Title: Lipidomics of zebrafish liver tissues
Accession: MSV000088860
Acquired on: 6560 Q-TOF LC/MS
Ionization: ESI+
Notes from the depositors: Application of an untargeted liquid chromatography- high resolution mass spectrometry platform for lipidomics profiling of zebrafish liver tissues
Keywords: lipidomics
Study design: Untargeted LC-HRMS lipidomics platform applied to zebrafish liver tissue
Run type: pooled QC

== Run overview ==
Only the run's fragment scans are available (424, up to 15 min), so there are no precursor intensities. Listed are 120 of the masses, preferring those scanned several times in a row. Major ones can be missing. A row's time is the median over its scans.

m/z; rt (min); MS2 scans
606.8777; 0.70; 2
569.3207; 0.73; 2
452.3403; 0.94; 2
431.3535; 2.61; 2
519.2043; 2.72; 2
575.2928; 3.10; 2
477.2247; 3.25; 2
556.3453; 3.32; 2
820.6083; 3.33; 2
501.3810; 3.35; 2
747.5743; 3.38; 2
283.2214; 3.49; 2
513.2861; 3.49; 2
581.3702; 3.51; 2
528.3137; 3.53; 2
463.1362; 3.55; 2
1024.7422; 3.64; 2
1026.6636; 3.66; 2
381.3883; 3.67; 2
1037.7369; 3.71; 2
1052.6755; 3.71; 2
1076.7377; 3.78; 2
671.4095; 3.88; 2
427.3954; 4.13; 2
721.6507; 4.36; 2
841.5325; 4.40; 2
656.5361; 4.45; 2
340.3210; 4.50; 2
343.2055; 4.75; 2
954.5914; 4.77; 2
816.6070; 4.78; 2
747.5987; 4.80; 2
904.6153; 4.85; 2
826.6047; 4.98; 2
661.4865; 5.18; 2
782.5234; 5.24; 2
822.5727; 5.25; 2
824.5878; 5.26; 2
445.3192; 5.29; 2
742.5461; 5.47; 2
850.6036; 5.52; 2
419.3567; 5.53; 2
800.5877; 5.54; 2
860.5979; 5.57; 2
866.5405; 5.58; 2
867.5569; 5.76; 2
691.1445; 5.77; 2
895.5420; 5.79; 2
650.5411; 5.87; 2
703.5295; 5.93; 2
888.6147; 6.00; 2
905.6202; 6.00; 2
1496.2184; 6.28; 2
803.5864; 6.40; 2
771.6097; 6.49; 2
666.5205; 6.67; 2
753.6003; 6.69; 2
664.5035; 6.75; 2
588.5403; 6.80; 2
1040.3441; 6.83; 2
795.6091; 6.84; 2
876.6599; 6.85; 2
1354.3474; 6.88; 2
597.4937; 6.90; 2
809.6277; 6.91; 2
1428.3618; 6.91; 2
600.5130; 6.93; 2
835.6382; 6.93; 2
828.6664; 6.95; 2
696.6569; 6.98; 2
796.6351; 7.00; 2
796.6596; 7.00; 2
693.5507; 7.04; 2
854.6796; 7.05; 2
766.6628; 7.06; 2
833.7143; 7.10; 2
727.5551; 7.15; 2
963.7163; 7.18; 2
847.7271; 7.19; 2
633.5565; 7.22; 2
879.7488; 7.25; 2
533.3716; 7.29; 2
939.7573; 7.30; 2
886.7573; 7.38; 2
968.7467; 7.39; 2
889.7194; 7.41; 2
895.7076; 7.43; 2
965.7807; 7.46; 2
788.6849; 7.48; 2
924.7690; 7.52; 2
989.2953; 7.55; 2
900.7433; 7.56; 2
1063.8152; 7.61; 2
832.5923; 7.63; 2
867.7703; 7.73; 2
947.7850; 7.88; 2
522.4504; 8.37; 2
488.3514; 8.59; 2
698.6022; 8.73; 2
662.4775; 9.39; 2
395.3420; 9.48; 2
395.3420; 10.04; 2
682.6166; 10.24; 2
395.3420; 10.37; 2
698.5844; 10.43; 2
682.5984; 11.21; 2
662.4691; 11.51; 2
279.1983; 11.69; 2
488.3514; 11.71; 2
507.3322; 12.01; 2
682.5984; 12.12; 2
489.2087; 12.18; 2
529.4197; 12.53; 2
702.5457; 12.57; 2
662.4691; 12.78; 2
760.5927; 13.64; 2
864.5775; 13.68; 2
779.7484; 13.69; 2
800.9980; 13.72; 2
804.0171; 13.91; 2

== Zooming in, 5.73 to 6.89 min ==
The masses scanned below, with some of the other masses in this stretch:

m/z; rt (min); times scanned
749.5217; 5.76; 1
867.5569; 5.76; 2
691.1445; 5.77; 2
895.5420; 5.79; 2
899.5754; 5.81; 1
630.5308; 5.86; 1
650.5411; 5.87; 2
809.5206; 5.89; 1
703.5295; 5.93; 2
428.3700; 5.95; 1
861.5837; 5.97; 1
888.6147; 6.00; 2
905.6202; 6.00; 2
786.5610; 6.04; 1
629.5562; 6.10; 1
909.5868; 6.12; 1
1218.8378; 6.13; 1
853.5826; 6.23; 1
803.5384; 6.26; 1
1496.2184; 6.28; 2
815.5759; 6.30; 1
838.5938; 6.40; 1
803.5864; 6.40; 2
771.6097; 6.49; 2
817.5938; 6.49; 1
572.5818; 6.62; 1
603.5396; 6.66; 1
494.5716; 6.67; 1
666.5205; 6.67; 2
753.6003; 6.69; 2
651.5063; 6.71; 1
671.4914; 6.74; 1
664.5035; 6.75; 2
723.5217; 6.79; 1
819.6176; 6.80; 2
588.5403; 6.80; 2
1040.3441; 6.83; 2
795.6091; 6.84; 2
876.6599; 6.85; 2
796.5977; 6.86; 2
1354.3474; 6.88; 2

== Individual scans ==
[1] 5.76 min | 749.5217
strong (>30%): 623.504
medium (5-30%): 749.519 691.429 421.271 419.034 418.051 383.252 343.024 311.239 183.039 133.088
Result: Tentative composition C43H74O8P+. A better scan would help confirm this.
Annotated peaks:
m/z 749.519 C43H74O8P+ precursor
m/z 691.429 C39H64O8P+ loss of C4H10
m/z 421.271 C21H42O6P+
Structure candidates for C43H73O8P [M+H]+, most likely first:
CCC=CCC=CCC=CCC=CCCCCCCCCC(=O)OC(COC(=O)CCCCCCCC=CCC=CCCC)COP(=O)(O)OCC 9%
CCC=CCC=CCC=CCC=CCCCCCCC(=O)OC(COC(=O)CCCCCCCC=CCC=CCCCCC)COP(=O)(O)OCC 6%
CCC=CCC=CCC=CCCCCCCCCCC(=O)OC(COC(=O)CCCCCCCC=CCC=CCC=CCC)COP(=O)(O)OCC 5%
CCC=CCC=CCC=CCC=CCC=CCC=CCCC(=O)OC(COC(=O)CCCCCCCCCCCCCCC)COP(=O)(O)OCC 5%
CCC=CCC=CCC=CCC=CCCCCC(=O)OC(COC(=O)CCCCCCCCCC=CCC=CCCCCC)COP(=O)(O)OCC 5%
not listed 70%

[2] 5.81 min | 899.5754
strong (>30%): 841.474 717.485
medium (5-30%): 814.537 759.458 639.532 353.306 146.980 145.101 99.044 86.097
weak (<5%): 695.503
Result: Small ions: 145.101 C11H13+, 86.097 C5H12N+. Formula: undetermined. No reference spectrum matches.

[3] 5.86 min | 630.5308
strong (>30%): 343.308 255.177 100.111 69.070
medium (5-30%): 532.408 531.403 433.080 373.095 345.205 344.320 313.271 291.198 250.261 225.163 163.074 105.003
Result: Small ions: 100.111 C6H14N+, 69.070 C5H9+. Formula: undetermined. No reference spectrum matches.

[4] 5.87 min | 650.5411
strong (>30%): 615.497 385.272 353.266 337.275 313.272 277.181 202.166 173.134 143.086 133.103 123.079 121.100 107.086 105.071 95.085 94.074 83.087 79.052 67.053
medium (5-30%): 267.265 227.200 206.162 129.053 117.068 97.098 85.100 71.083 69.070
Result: Likely formula C39H68O6 ([M+NH4]+, ion C39H72NO6+).

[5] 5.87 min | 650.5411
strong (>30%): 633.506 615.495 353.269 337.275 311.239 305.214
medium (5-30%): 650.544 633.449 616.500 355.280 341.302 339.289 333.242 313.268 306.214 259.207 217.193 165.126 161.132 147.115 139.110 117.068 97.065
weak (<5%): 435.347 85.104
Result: The ion is C39H72NO6+. Likely class: Glycerolipids.
Annotated peaks:
m/z 633.506 C39H69O6+ loss of NH3
m/z 615.495 C39H67O5+ loss of H2O + NH3
m/z 435.347 C27H47O4+
m/z 353.269 C21H37O4+
m/z 339.289 C21H39O3+
m/z 337.275 C21H37O3+
m/z 333.242 C21H33O3+
m/z 311.239 C22H31O+
m/z 305.214 C22H27N+•
m/z 259.207 C18H27O+
m/z 161.132 C12H17+
m/z 97.065 C6H9O+

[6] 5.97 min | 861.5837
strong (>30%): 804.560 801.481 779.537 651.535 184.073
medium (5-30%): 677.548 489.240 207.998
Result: Probably PC 40:9;O, C48H78NO9P, as [M+NH4]+.
Annotated peaks:
m/z 804.560 C47H81O8P+•
m/z 489.240 C27H38O6P+
m/z 184.073 C5H15NO4P+

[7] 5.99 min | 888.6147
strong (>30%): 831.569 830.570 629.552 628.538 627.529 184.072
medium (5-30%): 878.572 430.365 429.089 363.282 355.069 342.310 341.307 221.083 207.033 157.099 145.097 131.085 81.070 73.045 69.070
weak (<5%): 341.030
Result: Small ions: 131.085 C10H11+, 81.070 C6H9+, 69.070 C5H9+. Formula: undetermined. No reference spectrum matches.

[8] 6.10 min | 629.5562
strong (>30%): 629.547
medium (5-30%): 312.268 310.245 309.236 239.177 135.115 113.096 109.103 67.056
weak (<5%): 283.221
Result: Tentative composition C41H73O4+. A better scan would help confirm this.

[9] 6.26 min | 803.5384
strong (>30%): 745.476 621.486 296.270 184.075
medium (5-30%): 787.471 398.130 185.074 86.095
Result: Tentative composition C43H77N2NaO8P+. Another ion of the same compound would help confirm this.
Annotated peaks:
m/z 745.476 C41H71NaO8P+ loss of C2H6N2
m/z 86.095 C5H12N+

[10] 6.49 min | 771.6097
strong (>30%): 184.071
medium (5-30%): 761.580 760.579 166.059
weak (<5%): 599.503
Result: Tentative composition C43H84N2O7P+. A better scan would help confirm this.

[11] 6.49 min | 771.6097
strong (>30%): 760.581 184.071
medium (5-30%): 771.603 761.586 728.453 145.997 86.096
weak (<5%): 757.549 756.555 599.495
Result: Tentative composition C43H84N2O7P+. A better scan would help confirm this. Much of the strong signal is not assigned to this ion.

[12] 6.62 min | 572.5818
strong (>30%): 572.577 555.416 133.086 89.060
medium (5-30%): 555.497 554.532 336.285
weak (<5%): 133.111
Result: Small ions: 133.086 C6H13O3+, 89.060 C4H9O2+. Commonly read as 133.086 (polyethylene glycol unit), 89.060 (polyethylene glycol unit), though other structures fit. Formula: undetermined. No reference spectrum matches.

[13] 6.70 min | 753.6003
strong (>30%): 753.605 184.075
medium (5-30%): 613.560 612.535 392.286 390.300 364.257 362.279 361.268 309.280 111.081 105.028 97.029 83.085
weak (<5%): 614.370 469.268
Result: Small ions: 111.081 C7H11O+, 97.029 C5H5O2+, 83.085 C6H11+. Formula: undetermined. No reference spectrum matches.

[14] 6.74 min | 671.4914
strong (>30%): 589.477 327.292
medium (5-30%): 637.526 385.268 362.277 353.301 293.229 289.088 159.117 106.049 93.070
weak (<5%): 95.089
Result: Small ions: 159.117 C12H15+, 106.049 C3H8NO3+, 93.070 C7H9+. Formula: undetermined. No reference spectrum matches.

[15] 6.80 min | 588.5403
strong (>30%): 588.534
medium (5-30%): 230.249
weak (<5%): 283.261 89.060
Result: Tentative composition C38H70NO3+.
Annotated peaks:
m/z 588.534 C38H70NO3+ precursor
m/z 283.261 C18H35O2+
m/z 230.249 C14H32NO+

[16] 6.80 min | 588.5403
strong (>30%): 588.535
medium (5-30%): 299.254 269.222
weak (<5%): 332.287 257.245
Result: Tentative composition C36H71NNaO3+. Another ion of the same compound would help confirm this.

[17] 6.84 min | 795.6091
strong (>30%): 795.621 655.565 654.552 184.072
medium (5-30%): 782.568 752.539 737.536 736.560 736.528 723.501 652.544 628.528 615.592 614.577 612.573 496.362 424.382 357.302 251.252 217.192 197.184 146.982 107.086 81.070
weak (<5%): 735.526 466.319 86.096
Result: Tentatively the lipid SM 40:5;O3 (C45H83N2O7P, [M+H]+).
Annotated peaks:
m/z 736.560 C43H79NO6P+ loss of C2H5NO
m/z 736.528 C42H75NO7P+ loss of C3H9N
m/z 652.544 C39H75NO4P+
m/z 628.528 C40H70NO4+
m/z 612.573 C41H74NO2+
m/z 217.192 C11H25N2O2+
m/z 107.086 C8H11+
m/z 86.096 C5H12N+
m/z 81.070 C6H9+

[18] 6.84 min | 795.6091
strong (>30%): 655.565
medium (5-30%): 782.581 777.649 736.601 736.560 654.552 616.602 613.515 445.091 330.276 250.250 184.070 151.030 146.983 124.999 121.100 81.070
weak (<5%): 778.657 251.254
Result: Probably SM 40:5;O3, C45H83N2O7P, as [M+H]+.
Annotated peaks:
m/z 736.601 C44H83NO5P+ loss of CHNO2
m/z 736.560 C43H79NO6P+ loss of C2H5NO
m/z 616.602 C41H78NO2+
m/z 81.070 C6H9+

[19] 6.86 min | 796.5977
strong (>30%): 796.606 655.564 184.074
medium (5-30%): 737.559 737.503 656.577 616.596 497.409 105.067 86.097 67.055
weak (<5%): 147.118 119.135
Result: Likely formula C45H82NO8P ([M+H]+, ion C45H83NO8P+). Likely class: Glycerophospholipids.
Annotated peaks:
m/z 656.577 C39H79NO4P+
m/z 655.564 C43H75O4+
m/z 497.409 C30H58O3P+
m/z 184.074 C5H15NO4P+
m/z 147.118 C11H15+
m/z 86.097 C5H12N+
m/z 67.055 C5H7+

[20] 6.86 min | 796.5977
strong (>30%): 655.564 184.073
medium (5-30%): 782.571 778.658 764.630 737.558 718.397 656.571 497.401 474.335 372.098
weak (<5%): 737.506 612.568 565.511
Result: [M+H]+ of PE 40:4, C45H82NO8P.
Annotated peaks:
m/z 782.571 C44H81NO8P+ loss of CH2
m/z 737.506 C42H74O8P+ loss of C3H9N
m/z 656.571 C39H79NO4P+
m/z 655.564 C43H75O4+
m/z 497.401 C33H53O3+
m/z 474.335 C25H49NO5P+
m/z 184.073 C5H15NO4P+

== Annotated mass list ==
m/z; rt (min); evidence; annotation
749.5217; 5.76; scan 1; tentatively C43H74O8P+
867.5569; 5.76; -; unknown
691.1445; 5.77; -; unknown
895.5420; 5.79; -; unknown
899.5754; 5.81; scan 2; unknown
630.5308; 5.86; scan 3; unknown
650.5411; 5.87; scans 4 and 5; probably C39H68O6 [M+NH4]+
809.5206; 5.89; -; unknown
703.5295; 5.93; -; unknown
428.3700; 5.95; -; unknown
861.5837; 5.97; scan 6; likely PC 40:9;O, C48H78NO9P [M+NH4]+
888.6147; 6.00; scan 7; unknown
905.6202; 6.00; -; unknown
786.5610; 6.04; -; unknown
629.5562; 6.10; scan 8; tentatively C41H73O4+
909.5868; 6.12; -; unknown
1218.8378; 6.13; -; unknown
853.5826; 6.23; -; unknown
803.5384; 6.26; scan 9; tentatively C43H77N2NaO8P+
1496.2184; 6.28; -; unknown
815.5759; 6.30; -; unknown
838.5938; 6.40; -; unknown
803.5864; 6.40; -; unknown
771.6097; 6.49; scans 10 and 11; tentatively C43H84N2O7P+
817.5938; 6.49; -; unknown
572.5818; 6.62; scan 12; unknown
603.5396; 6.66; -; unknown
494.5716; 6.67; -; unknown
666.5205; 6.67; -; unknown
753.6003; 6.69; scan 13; unknown
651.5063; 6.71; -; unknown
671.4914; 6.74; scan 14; unknown
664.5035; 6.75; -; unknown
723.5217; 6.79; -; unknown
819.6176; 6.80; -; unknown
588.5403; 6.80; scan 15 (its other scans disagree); tentatively C38H70NO3+
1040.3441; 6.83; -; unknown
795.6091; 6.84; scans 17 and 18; likely SM 40:5;O3, C45H83N2O7P [M+H]+
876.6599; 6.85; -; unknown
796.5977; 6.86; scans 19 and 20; PE 40:4, C45H82NO8P [M+H]+
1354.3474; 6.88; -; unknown